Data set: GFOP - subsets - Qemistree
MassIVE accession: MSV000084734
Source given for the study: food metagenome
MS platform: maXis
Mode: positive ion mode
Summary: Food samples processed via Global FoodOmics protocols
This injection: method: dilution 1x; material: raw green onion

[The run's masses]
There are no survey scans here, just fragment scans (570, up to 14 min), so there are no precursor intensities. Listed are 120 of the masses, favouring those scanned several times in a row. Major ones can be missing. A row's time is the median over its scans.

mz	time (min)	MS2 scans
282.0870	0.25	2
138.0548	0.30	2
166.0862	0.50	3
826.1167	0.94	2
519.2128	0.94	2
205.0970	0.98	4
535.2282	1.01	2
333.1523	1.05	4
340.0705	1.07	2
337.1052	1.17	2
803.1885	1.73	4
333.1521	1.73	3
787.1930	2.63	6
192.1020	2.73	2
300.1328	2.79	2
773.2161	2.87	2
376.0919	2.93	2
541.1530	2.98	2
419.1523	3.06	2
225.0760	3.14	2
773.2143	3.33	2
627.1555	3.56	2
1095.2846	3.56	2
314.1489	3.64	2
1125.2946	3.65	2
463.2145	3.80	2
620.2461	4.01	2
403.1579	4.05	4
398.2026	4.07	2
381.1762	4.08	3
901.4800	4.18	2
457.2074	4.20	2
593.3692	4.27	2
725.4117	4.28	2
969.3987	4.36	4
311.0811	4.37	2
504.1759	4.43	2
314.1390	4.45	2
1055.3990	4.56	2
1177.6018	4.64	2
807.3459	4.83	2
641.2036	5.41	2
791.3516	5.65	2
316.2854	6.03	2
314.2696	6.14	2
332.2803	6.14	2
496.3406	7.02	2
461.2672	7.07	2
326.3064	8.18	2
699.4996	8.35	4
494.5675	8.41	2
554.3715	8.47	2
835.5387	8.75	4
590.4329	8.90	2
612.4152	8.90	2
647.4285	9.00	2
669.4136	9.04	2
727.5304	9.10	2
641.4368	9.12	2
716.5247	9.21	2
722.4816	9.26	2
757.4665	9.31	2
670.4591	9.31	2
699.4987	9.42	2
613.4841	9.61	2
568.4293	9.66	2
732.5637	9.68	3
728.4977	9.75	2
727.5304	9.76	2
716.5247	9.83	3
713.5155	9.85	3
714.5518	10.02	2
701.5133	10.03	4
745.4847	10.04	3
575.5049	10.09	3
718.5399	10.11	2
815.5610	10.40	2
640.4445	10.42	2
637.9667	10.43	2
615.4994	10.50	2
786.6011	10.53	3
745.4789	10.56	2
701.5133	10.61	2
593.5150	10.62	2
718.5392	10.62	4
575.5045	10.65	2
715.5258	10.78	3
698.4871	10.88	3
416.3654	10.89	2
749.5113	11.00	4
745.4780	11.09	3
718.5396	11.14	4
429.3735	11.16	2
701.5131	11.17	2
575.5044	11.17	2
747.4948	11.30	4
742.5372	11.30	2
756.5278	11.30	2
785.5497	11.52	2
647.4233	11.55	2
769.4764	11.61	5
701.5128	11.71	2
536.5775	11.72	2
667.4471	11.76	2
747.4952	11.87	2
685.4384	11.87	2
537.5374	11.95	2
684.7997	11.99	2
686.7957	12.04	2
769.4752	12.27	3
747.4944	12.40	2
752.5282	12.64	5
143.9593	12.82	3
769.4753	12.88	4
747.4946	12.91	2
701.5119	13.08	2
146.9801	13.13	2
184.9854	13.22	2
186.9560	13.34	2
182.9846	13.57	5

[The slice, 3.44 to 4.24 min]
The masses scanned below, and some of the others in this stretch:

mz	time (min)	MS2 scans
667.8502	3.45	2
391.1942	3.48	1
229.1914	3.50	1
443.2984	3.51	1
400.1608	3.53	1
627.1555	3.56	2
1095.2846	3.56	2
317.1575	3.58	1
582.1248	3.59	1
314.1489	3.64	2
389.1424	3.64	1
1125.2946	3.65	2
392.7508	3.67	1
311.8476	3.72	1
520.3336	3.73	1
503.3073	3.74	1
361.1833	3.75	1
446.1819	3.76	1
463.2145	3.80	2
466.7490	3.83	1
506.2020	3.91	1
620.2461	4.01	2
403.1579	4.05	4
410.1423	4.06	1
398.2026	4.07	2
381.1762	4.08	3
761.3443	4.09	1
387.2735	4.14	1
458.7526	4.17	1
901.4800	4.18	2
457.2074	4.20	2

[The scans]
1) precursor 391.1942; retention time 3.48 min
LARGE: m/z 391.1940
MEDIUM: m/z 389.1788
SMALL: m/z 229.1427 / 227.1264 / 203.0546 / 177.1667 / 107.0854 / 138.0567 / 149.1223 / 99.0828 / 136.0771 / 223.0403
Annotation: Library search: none. Formula: undetermined. Precursor loses C6H10O5 to 229.1427. Low-mass fragments fit 107.0854 C8H11+.

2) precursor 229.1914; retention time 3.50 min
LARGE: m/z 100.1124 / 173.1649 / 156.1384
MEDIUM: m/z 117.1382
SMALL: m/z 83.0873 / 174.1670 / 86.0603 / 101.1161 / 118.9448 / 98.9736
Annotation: [M+H]+ of C12H24N2O2, probably N-[6-(propanoylamino)hexyl]propanamide, CCC(=O)NCCCCCCNC(=O)CC. Confidence 0.74. Likely class: Carboxylic acids and derivatives.
Fragment ions: 100.1124 C6H14N+ | 117.1382 C6H17N2+ | 156.1384 C9H18NO+ (piece *CCCCCCNC(=O)CC) | 173.1649 C9H21N2O+ (piece *NCCCCCCNC(=O)CC)
Ranked candidates for C12H24N2O2 [M+H]+: N-[6-(propanoylamino)hexyl]propanamide, CCC(=O)NCCCCCCNC(=O)CC (0.74) | none of these (0.26)

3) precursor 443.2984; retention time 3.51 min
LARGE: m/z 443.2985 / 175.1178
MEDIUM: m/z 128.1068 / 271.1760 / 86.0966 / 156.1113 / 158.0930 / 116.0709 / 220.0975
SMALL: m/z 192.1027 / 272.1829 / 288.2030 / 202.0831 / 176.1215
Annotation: Likely formula C20H38N6O5 ([M+H]+, ion C20H39N6O5+). Confidence 0.95. Likely class: Polypeptides.
Fragment ions: 86.0966 C5H12N+ | 116.0709 C5H10NO2+ | 128.1068 C7H14NO+ | 158.0930 C6H12N3O2+ | 192.1027 C11H14NO2+ | 202.0831 C7H12N3O4+ | 220.0975 C12H14NO3+ | 271.1760 C12H23N4O3+ | 288.2030 C12H26N5O3+ | 443.2985 C20H39N6O5+ precursor

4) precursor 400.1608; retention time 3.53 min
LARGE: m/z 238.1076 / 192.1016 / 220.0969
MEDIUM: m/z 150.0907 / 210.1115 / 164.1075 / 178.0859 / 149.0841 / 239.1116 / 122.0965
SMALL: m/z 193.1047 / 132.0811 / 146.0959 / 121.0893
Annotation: Likely formula C18H25NO9 ([M+H]+, ion C18H26NO9+). Confidence 0.82.
Fragment ions: 122.0965 C8H12N+ | 132.0811 C9H10N+ | 146.0959 C10H12N+ | 149.0841 C9H11NO+• | 150.0907 C9H12NO+ | 164.1075 C10H14NO+ | 178.0859 C10H12NO2+ | 192.1016 C11H14NO2+ | 210.1115 C11H16NO3+ | 220.0969 C12H14NO3+ | 238.1076 C12H16NO4+

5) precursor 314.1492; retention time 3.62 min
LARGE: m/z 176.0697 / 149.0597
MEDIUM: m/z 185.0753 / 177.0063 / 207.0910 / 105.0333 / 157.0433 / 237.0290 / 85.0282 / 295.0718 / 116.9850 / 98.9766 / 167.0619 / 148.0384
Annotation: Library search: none. Tentative formulas, best first: C17H20N3O3+ 0.10. Low-mass fragments fit 85.0282 C4H5O2+.

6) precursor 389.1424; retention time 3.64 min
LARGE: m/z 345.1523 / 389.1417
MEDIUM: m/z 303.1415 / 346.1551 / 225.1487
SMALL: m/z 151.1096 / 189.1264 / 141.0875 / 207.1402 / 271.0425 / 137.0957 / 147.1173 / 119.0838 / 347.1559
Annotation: Likely formula C15H26O10 ([M+Na]+, ion C15H26NaO10+). Confidence 0.93. Likely class: Fatty Acyls.
Fragment ions: 151.1096 C8H16NaO+ | 189.1264 C13H17O+ | 225.1487 C13H21O3+ | 303.1415 C12H24NaO7+ | 345.1523 C14H26NaO8+ | 389.1417 C15H26NaO10+ precursor

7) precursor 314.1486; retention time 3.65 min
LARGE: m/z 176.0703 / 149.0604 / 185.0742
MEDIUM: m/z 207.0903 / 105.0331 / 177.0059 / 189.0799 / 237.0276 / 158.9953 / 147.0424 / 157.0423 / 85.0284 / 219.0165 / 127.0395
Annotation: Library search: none. Formula: undetermined. Low-mass fragments fit 127.0395 C6H7O3+, 85.0284 C4H5O2+.

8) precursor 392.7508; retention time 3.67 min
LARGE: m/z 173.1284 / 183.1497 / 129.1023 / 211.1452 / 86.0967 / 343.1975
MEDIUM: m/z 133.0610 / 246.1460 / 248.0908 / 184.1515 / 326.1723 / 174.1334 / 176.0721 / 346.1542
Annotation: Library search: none. Formula: undetermined. Low-mass fragments fit 86.0967 C5H12N+. Commonly read as 86.0967 (leucine or isoleucine immonium), though other structures fit.

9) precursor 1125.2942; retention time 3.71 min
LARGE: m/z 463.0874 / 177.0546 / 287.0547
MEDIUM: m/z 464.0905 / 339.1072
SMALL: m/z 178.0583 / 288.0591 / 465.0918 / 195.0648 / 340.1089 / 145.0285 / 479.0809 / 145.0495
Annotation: Composition C49H57O30+; not identified further. Confidence 0.94. Likely class: Flavonoids.
Fragment ions: 177.0546 C10H9O3+ | 195.0648 C10H11O4+ | 287.0547 C15H11O6+ | 339.1072 C16H19O8+ | 463.0874 C21H19O12+

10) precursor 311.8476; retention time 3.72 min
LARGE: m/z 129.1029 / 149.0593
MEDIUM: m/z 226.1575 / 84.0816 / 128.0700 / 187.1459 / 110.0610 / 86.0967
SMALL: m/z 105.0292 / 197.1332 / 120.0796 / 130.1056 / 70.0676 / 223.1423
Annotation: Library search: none. Formula: undetermined. Low-mass fragments fit 110.0610 C6H8NO+, 86.0967 C5H12N+, 84.0816 C5H10N+. Commonly read as 84.0816 (lysine or pipecolate immonium), though other structures fit.

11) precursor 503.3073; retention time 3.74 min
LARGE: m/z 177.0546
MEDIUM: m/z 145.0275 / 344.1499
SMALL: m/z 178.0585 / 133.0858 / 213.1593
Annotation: Best ion formula, uncertain: C22H47O12+. This ion alone may not settle the call. Confidence 0.63.
Fragment ions: 133.0858 C6H13O3+ | 145.0275 C9H5O2+ | 177.0546 C10H9O3+

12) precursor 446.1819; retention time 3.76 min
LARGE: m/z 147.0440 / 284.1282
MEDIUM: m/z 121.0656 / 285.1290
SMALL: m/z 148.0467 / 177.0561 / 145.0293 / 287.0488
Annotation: Tentatively O=C(C=Cc1ccc(OC2OC(CO)C(O)C(O)C2O)cc1)NCCc1ccc(O)cc1 or a related isomer (C23H27NO8, [M+H]+). Confidence 0.52. Likely class: Organooxygen compounds.
Fragment ions: 121.0656 C8H9O+ | 147.0440 C9H7O2+ | 284.1282 C17H18NO3+

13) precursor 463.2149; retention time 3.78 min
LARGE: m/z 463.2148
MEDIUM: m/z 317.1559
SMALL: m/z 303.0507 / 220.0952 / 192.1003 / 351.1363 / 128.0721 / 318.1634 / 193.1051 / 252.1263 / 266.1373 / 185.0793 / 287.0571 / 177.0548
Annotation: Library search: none. Formula: undetermined. Precursor loses C6H10O4 to 317.1559.

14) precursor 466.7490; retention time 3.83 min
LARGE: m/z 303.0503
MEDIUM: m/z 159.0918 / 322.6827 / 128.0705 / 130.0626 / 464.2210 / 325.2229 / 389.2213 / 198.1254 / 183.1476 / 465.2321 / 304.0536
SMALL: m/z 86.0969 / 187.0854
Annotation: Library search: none. Formula: undetermined. Low-mass fragments fit 159.0918 C10H11N2+, 86.0969 C5H12N+. Commonly read as 159.0918 (tryptophan immonium), though other structures fit.

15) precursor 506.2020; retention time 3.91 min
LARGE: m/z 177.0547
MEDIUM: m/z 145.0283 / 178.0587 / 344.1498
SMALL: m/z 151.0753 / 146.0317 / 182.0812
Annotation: Likely formula C25H31NO10 ([M+H]+, ion C25H32NO10+). Confidence 0.97. Likely class: Organooxygen compounds.
Fragment ions: 145.0283 C9H5O2+ | 177.0547 C10H9O3+ | 344.1498 C19H22NO5+
Ranked candidates for C25H31NO10 [M+H]+: Cimicifugamide, COc1cc(CCNC(=O)C=Cc2ccc(OC3OC(CO)C(O)C(O)C3O)c(OC)c2)ccc1O (0.28) | COc1cc(C=CC(=O)NCCc2ccc(OC3OC(CO)C(O)C(O)C3O)c(OC)c2)ccc1O (in silico) (0.13) | none of these (0.59)

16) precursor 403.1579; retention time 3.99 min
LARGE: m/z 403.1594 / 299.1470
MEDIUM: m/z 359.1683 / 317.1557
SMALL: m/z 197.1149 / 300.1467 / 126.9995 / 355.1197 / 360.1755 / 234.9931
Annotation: Likely formula C16H28O10 ([M+Na]+, ion C16H28NaO10+). This scan alone may not settle the call. Confidence 0.92.
Fragment ions: 126.9995 C3H4NaO4+ | 197.1149 C9H18NaO3+ | 299.1470 C13H24NaO6+ | 317.1557 C13H26NaO7+ | 359.1683 C15H28NaO8+ | 403.1594 C16H28NaO10+ precursor

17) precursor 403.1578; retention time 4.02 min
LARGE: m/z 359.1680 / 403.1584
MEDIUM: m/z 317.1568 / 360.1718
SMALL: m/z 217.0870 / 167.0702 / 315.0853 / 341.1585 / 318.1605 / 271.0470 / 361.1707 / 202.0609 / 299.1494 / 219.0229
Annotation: Likely formula C16H28O10 ([M+Na]+, ion C16H28NaO10+). Confidence 0.94.
Fragment ions: 167.0702 C9H11O3+ | 217.0870 C13H13O3+ | 317.1568 C13H26NaO7+ | 359.1680 C15H28NaO8+ | 403.1584 C16H28NaO10+ precursor

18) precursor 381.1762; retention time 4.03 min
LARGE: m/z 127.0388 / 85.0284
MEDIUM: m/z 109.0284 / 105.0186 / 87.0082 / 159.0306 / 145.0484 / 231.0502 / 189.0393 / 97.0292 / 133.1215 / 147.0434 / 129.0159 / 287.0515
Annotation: Appears at about the same time as scan 16, and together they fit one molecule, C16H28O10, as [M+Na]+ there and [M+H]+ here. The ion is then C16H29O10+.
Fragment ions: 85.0284 C4H5O2+ | 87.0082 C3H3O3+ | 97.0292 C5H5O2+ | 105.0186 C3H5O4+ | 109.0284 C6H5O2+ | 127.0388 C6H7O3+ | 133.1215 C7H17O2+ | 147.0434 C9H7O2+ | 189.0393 C7H9O6+

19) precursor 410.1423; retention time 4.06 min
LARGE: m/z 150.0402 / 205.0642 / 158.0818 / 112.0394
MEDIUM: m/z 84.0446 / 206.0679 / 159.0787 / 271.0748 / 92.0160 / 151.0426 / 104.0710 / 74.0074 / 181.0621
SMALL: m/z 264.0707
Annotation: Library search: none. Formula: undetermined. Low-mass fragments fit 158.0818 C7H12NO3+, 112.0394 C5H6NO2+, 104.0710 C4H10NO2+, 84.0446 C4H6NO+. Commonly read as 84.0446 (glutamate or glutamine fragment), though other structures fit.

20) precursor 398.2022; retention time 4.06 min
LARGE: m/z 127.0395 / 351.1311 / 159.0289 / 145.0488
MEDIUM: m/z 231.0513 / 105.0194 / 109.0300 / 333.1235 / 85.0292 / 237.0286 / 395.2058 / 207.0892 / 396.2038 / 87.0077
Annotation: Comes out with scan 16, and the two masses fit one molecule, C16H28O10, as [M+Na]+ there and [M+NH4]+ here. So this ion is probably C16H32NO10+.
Fragment ions: 85.0292 C4H5O2+ | 87.0077 C3H3O3+ | 105.0194 C3H5O4+ | 127.0395 C6H7O3+ | 145.0488 C6H9O4+ | 159.0289 C6H7O5+ | 207.0892 C11H13NO3+•

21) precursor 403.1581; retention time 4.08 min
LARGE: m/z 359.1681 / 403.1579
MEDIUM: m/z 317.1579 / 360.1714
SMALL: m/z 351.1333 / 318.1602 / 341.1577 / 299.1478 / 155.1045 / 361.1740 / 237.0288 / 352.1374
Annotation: Likely formula C16H28O10 ([M+Na]+, ion C16H28NaO10+). Confidence 0.96.
Fragment ions: 317.1579 C13H26NaO7+ | 359.1681 C15H28NaO8+ | 403.1579 C16H28NaO10+ precursor

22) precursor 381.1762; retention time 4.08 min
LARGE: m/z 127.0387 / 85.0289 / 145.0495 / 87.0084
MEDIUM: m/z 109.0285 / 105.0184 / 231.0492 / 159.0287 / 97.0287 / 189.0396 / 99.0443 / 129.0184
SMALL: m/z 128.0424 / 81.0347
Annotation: Appears at about the same time as scan 16, and together they fit one molecule, C16H28O10, as [M+Na]+ there and [M+H]+ here. The ion is then C16H29O10+.
Fragment ions: 85.0289 C4H5O2+ | 87.0084 C3H3O3+ | 97.0287 C5H5O2+ | 99.0443 C5H7O2+ | 105.0184 C3H5O4+ | 109.0285 C6H5O2+ | 127.0387 C6H7O3+ | 129.0184 C5H5O4+ | 145.0495 C6H9O4+ | 159.0287 C6H7O5+ | 189.0396 C7H9O6+

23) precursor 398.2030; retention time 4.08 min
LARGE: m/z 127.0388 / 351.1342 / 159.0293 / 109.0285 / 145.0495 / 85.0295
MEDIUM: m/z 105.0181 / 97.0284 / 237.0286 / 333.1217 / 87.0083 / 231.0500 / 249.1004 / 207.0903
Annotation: Appears at about the same time as scan 16, and together they fit one molecule, C16H28O10, as [M+Na]+ there and [M+NH4]+ here. That would make the ion C16H32NO10+.
Fragment ions: 85.0295 C4H5O2+ | 87.0083 C3H3O3+ | 97.0284 C5H5O2+ | 105.0181 C3H5O4+ | 109.0285 C6H5O2+ | 127.0388 C6H7O3+ | 145.0495 C6H9O4+ | 159.0293 C6H7O5+ | 207.0903 C11H13NO3+• | 249.1004 C13H15NO4+•

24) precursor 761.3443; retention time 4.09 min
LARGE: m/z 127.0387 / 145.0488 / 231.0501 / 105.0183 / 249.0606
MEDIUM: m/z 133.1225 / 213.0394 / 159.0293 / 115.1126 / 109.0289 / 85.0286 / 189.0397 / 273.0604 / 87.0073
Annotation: Best ion formula, uncertain: C32H57O20+. Confidence 0.79.
Fragment ions: 85.0286 C4H5O2+ | 87.0073 C3H3O3+ | 105.0183 C3H5O4+ | 109.0289 C6H5O2+ | 115.1126 C7H15O+ | 127.0387 C6H7O3+ | 133.1225 C7H17O2+ | 145.0488 C6H9O4+ | 159.0293 C6H7O5+ | 189.0397 C7H9O6+ | 213.0394 C9H9O6+ | 231.0501 C9H11O7+ | 249.0606 C9H13O8+ | 273.0604 C11H13O8+
Ranked candidates for C32H56O20 [M+H]+: C=CCCCCCCOC1OC(CO)C(OC2OC(CO)C(O)C(OC3OC(CO)C(O)C(O)C3O)C2OC2OC(C)C(O)C(O)C2O)C(O)C1O (0.14) | C=CCCCCCCOC1OC(CO)C(O)C(OC2OC(CO)C(O)C(OC3OC(CO)C(O)C(O)C3O)C2OC2OC(C)C(O)C(O)C2O)C1O (0.12) | none of these (0.74)

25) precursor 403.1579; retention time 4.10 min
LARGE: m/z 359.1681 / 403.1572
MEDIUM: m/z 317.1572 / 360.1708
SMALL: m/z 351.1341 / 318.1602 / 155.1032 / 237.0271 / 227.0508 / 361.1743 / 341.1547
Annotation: Likely formula C16H28O10 ([M+Na]+, ion C16H28NaO10+). Confidence 0.92. Likely class: Fatty Acyls. This ion alone may not settle the call.
Fragment ions: 317.1572 C13H26NaO7+ | 359.1681 C15H28NaO8+ | 403.1572 C16H28NaO10+ precursor

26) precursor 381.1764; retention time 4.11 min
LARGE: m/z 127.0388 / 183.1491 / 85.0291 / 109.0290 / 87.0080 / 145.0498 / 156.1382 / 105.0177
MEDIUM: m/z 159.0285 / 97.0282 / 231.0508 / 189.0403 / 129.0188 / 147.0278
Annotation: Appears at about the same time as scan 16, and the two masses fit one molecule, C16H28O10, as [M+Na]+ there and [M+H]+ here. So this ion is probably C16H29O10+.
Fragment ions: 85.0291 C4H5O2+ | 87.0080 C3H3O3+ | 97.0282 C5H5O2+ | 105.0177 C3H5O4+ | 109.0290 C6H5O2+ | 127.0388 C6H7O3+ | 129.0188 C5H5O4+ | 145.0498 C6H9O4+ | 159.0285 C6H7O5+ | 189.0403 C7H9O6+

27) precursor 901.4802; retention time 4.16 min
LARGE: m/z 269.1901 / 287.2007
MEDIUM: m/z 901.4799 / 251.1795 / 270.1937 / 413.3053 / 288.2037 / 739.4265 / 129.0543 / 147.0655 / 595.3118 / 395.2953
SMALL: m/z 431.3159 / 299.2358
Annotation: Composition C45H73O18+; not identified further. Confidence 0.97. Likely class: Steroids and steroid derivatives.
Fragment ions: 129.0543 C6H9O3+ | 147.0655 C6H11O4+ | 251.1795 C19H23+ | 269.1901 C19H25O+ | 287.2007 C19H27O2+ | 299.2358 C21H31O+ | 395.2953 C27H39O2+ | 413.3053 C27H41O3+ | 431.3159 C27H43O4+ | 595.3118 C31H47O11+ | 739.4265 C39H63O13+ | 901.4799 C45H73O18+ precursor
Ranked candidates: CC(CCC1(O)OC2CC3C4CC=C5CC(O)CC(OC6OC(CO)C(O)C(O)C6O)C5(C)C4CCC3(C)C2C1C)COC1OC(CO)C(O)C(O)C1OC1OC(C)C(O)C(O)C1O as [M+H-H2O]+ (0.15) | CC(CCC1(O)OC2CC3C4CC=C5CC(O)CC(OC6OC(CO)C(O)C(O)C6OC6OC(C)C(O)C(O)C6O)C5(C)C4CCC3(C)C2C1C)COC1OC(CO)C(O)C(O)C1O as [M+H-H2O]+ (0.09) | CC(CCC1(O)OC2CC3C4=CC=C5CC(OC6OC(CO)C(O)C(O)C6OC6OC(C)C(O)C(O)C6O)CCC5(C)C4CCC3(C)C2C1C)COC1OC(CO)C(O)C(O)C1O as [M+H]+ (0.08) | CC1CCC2(OC1)OC1CC3C4CC=C5CC(OC6OC(CO)C(O)C(OC7OC(CO)C(O)C(O)C7O)C6OC6OC(C)C(O)C(O)C6O)CC(O)C5(C)C4CCC3(C)C1C2C as [M+H]+ (0.04) | CC(CCC1(O)OC2CC3C4CC=C5CC(OC6OC(CO)C(O)C(O)C6OC6OC(C)C(O)C(O)C6O)CC(O)C5(C)C4CCC3(C)C2C1C)COC1OC(CO)C(O)C(O)C1O as [M+H-H2O]+ (in silico) (0.03) | none of these (0.61)

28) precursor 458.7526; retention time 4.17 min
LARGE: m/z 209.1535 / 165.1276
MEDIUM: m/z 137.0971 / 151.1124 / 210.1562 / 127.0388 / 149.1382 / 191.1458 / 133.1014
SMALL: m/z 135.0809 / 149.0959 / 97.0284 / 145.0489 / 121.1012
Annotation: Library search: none. Formula: undetermined. Low-mass fragments fit 151.1124 C10H15O+, 137.0971 C9H13O+, 135.0809 C9H11O+, 133.1014 C10H13+, 121.1012 C9H13+.

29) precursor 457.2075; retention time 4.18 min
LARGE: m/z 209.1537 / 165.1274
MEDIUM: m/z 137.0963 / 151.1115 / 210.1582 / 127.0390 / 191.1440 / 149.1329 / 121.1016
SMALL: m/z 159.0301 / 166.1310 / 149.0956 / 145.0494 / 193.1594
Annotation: Composition C22H33O10+; not identified further. Confidence 0.99. Likely class: Fatty Acyls.
Fragment ions: 121.1016 C9H13+ | 127.0390 C6H7O3+ | 137.0963 C9H13O+ | 145.0494 C6H9O4+ | 149.0956 C10H13O+ | 149.1329 C11H17+ | 151.1115 C10H15O+ | 165.1274 C11H17O+ | 191.1440 C13H19O+ | 193.1594 C13H21O+ | 209.1537 C13H21O2+

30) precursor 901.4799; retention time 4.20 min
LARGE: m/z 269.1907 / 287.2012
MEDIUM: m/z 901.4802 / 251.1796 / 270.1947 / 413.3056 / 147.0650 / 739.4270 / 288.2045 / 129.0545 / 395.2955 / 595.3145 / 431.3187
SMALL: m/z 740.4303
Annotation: Composition C45H73O18+; not identified further. Confidence 0.97. Likely class: Steroids and steroid derivatives.
Fragment ions: 129.0545 C6H9O3+ | 147.0650 C6H11O4+ | 251.1796 C19H23+ | 269.1907 C19H25O+ | 287.2012 C19H27O2+ | 395.2955 C27H39O2+ | 413.3056 C27H41O3+ | 431.3187 C27H43O4+ | 739.4270 C39H63O13+ | 901.4802 C45H73O18+ precursor
Ranked candidates: CC(CCC1(O)OC2CC3C4CC=C5CC(O)CC(OC6OC(CO)C(O)C(O)C6O)C5(C)C4CCC3(C)C2C1C)COC1OC(CO)C(O)C(O)C1OC1OC(C)C(O)C(O)C1O as [M+H-H2O]+ (0.15) | CC(CCC1(O)OC2CC3C4CC=C5CC(O)CC(OC6OC(CO)C(O)C(O)C6OC6OC(C)C(O)C(O)C6O)C5(C)C4CCC3(C)C2C1C)COC1OC(CO)C(O)C(O)C1O as [M+H-H2O]+ (0.09) | CC(CCC1(O)OC2CC3C4=CC=C5CC(OC6OC(CO)C(O)C(O)C6OC6OC(C)C(O)C(O)C6O)CCC5(C)C4CCC3(C)C2C1C)COC1OC(CO)C(O)C(O)C1O as [M+H]+ (0.08) | CC1CCC2(OC1)OC1CC3C4CC=C5CC(OC6OC(CO)C(O)C(OC7OC(CO)C(O)C(O)C7O)C6OC6OC(C)C(O)C(O)C6O)CC(O)C5(C)C4CCC3(C)C1C2C as [M+H]+ (0.04) | CC(CCC1(O)OC2CC3C4CC=C5CC(OC6OC(CO)C(O)C(O)C6OC6OC(C)C(O)C(O)C6O)CC(O)C5(C)C4CCC3(C)C2C1C)COC1OC(CO)C(O)C(O)C1O as [M+H-H2O]+ (in silico) (0.03) | none of these (0.61)

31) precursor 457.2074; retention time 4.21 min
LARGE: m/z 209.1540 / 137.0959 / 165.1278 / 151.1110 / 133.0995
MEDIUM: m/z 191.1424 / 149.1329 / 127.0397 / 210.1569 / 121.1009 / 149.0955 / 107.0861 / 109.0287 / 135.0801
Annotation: Likely formula C22H32O10 ([M+H]+, ion C22H33O10+). Confidence 0.95. Likely class: Fatty Acyls.
Fragment ions: 107.0861 C8H11+ | 109.0287 C6H5O2+ | 121.1009 C9H13+ | 127.0397 C6H7O3+ | 135.0801 C9H11O+ | 137.0959 C9H13O+ | 149.0955 C10H13O+ | 149.1329 C11H17+ | 151.1110 C10H15O+ | 165.1278 C11H17O+ | 191.1424 C13H19O+ | 209.1540 C13H21O2+
Ranked candidates for C22H32O10 [M+H]+: CC1=CC(=O)CC(C)(C)C1C=CC(C)OC1OC(COC(=O)CC(=O)O)C(O)C(O)C1O (in silico) (0.15) | none of these (0.85)

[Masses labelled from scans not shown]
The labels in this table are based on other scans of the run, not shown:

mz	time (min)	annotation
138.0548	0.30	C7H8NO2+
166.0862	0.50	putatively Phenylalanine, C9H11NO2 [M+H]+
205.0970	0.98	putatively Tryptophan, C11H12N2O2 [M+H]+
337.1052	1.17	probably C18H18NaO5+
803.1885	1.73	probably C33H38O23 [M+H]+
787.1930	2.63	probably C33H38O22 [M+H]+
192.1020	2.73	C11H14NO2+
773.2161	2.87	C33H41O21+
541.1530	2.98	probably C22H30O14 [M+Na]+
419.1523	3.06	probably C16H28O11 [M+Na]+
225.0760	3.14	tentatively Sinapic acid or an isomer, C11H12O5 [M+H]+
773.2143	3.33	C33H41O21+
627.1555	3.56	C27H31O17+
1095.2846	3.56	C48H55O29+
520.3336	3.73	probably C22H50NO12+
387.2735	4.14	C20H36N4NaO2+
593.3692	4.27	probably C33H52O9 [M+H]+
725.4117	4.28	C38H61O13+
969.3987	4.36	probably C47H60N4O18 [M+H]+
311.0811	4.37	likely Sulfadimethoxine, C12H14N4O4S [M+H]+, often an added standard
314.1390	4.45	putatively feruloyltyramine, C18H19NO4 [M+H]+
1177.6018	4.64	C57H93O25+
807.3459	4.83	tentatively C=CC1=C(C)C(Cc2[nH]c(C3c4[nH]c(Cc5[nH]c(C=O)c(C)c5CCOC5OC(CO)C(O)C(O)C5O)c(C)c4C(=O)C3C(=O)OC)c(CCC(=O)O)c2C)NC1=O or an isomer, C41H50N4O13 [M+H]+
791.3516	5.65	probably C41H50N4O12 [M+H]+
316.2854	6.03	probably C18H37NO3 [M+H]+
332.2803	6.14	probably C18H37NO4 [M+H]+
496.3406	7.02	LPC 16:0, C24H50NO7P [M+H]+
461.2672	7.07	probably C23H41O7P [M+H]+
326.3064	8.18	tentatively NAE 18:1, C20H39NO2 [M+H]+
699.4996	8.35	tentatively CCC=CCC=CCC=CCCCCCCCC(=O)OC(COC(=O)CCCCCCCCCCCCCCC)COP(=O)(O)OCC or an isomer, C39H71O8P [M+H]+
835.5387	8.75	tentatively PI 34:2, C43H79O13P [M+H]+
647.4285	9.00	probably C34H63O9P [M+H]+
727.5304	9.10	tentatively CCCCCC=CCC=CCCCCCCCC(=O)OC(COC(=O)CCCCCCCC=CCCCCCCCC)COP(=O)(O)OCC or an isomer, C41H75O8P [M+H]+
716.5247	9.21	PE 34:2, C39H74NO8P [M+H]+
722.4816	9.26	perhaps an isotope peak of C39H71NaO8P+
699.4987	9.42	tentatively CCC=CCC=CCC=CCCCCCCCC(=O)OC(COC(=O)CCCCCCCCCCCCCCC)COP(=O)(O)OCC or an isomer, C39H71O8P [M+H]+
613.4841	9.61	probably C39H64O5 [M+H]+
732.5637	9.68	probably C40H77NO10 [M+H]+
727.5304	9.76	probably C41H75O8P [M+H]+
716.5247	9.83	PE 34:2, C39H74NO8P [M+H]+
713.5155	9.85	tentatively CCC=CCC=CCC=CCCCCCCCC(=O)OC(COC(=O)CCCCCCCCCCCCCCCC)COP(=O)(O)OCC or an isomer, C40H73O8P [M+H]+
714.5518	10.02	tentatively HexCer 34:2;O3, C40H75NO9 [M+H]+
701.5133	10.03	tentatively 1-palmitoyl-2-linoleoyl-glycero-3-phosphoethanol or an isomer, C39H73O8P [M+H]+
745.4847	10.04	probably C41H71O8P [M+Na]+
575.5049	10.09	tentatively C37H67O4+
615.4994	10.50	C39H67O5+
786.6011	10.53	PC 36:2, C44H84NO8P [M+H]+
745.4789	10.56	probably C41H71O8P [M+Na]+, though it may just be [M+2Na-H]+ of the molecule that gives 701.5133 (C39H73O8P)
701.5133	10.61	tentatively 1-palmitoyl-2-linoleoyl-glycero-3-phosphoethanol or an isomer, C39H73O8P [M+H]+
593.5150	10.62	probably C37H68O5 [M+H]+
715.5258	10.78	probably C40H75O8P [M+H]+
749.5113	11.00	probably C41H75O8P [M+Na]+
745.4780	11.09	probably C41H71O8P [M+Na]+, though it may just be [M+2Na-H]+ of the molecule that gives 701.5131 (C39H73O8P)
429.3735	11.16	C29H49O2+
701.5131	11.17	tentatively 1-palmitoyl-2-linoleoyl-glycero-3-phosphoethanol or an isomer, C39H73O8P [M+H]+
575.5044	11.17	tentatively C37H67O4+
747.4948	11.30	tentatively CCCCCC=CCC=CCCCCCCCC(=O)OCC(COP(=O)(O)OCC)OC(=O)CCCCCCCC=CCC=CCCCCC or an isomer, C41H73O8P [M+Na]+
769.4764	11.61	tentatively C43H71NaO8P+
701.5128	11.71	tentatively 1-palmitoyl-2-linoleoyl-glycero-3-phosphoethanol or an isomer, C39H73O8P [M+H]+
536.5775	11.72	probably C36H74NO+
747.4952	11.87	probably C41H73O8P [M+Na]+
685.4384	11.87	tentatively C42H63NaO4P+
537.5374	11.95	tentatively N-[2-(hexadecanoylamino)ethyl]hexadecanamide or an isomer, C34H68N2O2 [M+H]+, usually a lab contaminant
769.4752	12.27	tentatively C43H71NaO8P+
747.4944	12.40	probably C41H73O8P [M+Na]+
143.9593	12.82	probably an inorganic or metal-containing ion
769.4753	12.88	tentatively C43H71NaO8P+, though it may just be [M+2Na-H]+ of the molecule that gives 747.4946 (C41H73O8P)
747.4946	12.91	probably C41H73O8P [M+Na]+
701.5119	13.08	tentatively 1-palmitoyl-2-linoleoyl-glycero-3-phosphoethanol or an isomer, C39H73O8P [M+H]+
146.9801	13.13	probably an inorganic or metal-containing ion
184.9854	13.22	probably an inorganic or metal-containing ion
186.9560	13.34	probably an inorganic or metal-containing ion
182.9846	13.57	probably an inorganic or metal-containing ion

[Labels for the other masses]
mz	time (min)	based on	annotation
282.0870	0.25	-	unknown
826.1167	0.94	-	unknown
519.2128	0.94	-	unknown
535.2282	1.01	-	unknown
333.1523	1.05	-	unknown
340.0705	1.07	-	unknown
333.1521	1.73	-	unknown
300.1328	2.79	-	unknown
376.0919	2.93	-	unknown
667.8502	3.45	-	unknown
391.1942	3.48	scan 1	unknown
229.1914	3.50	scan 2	likely N-[6-(propanoylamino)hexyl]propanamide, C12H24N2O2 [M+H]+
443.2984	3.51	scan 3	probably C20H38N6O5 [M+H]+
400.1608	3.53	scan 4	probably C18H25NO9 [M+H]+
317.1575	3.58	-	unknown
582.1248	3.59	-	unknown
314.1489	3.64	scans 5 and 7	unknown
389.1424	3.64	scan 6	probably C15H26O10 [M+Na]+
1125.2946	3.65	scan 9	C49H57O30+
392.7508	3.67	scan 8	unknown
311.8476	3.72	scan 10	unknown
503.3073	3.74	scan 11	tentatively C22H47O12+
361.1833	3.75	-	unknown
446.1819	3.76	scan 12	tentatively O=C(C=Cc1ccc(OC2OC(CO)C(O)C(O)C2O)cc1)NCCc1ccc(O)cc1 or an isomer, C23H27NO8 [M+H]+
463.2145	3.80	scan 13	unknown
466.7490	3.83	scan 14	unknown
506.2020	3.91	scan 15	probably C25H31NO10 [M+H]+
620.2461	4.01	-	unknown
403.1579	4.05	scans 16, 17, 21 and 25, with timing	probably [M+Na]+ of the molecule that gives 381.1762 (C16H28O10)
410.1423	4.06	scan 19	unknown
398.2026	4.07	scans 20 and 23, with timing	probably [M+NH4]+ of the molecule that gives 381.1762 (C16H28O10)
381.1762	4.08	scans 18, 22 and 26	probably C16H28O10 [M+H]+
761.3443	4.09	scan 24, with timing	probably [2M+H]+ of the molecule that gives 381.1762 (C16H28O10)
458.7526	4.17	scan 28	unknown
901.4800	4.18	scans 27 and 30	C45H73O18+
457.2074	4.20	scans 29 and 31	probably C22H32O10 [M+H]+
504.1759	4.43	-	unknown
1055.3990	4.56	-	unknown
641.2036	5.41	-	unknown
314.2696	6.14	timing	probably [M+H-H2O]+ of the molecule that gives 332.2803 (C18H37NO4)
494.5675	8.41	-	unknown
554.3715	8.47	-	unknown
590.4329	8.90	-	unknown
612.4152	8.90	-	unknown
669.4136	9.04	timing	probably [M+Na]+ of the molecule that gives 647.4285 (C34H63O9P)
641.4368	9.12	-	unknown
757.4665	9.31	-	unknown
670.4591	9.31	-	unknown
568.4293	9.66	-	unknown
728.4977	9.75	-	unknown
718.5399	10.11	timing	probably [M+NH4]+ of the molecule that gives 701.5133 (C39H73O8P)
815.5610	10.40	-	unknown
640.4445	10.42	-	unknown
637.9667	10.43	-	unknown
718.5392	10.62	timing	probably [M+NH4]+ of the molecule that gives 701.5133 (C39H73O8P)
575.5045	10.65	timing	probably [M+H-H2O]+ of the molecule that gives 593.5150 (C37H68O5)
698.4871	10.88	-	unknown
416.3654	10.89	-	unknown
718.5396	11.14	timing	probably [M+NH4]+ of the molecule that gives 701.5131 (C39H73O8P)
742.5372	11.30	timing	probably [M+NH4]+ of the molecule that gives 747.4948 (C41H73O8P)
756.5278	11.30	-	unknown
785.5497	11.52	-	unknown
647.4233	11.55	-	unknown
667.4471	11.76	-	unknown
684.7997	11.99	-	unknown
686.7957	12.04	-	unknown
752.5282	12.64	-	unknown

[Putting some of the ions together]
- At 4.08 min, 4 masses probably come from one molecule, C16H28O10: 381.1762 [M+H]+, 403.1579 [M+Na]+, 398.2026 [M+NH4]+ and 761.3443 [2M+H]+.
- At 6.14 min, 2 masses probably come from one molecule, C18H37NO4: 332.2803 [M+H]+ and 314.2696 [M+H-H2O]+.
- At 9.00 min, 2 masses probably come from one molecule, C34H63O9P: 647.4285 [M+H]+ and 669.4136 [M+Na]+.
- At 10.03 min, 2 masses probably come from one molecule, tentatively 1-palmitoyl-2-linoleoyl-glycero-3-phosphoethanol or an isomer (C39H73O8P): 701.5133 [M+H]+ and 718.5399 [M+NH4]+.
- At 10.61 min, 2 masses probably come from one molecule, tentatively 1-palmitoyl-2-linoleoyl-glycero-3-phosphoethanol or an isomer (C39H73O8P): 701.5133 [M+H]+ and 718.5392 [M+NH4]+.
- At 10.62 min, 2 masses probably come from one molecule, C37H68O5: 593.5150 [M+H]+ and 575.5045 [M+H-H2O]+.
- At 11.17 min, 2 masses probably come from one molecule, tentatively 1-palmitoyl-2-linoleoyl-glycero-3-phosphoethanol or an isomer (C39H73O8P): 701.5131 [M+H]+ and 718.5396 [M+NH4]+.
- At 11.30 min, 2 masses probably come from one molecule, tentatively CCCCCC=CCC=CCCCCCCCC(=O)OCC(COP(=O)(O)OCC)OC(=O)CCCCCCCC=CCC=CCCCCC or an isomer (C41H73O8P): 747.4948 [M+Na]+ and 742.5372 [M+NH4]+.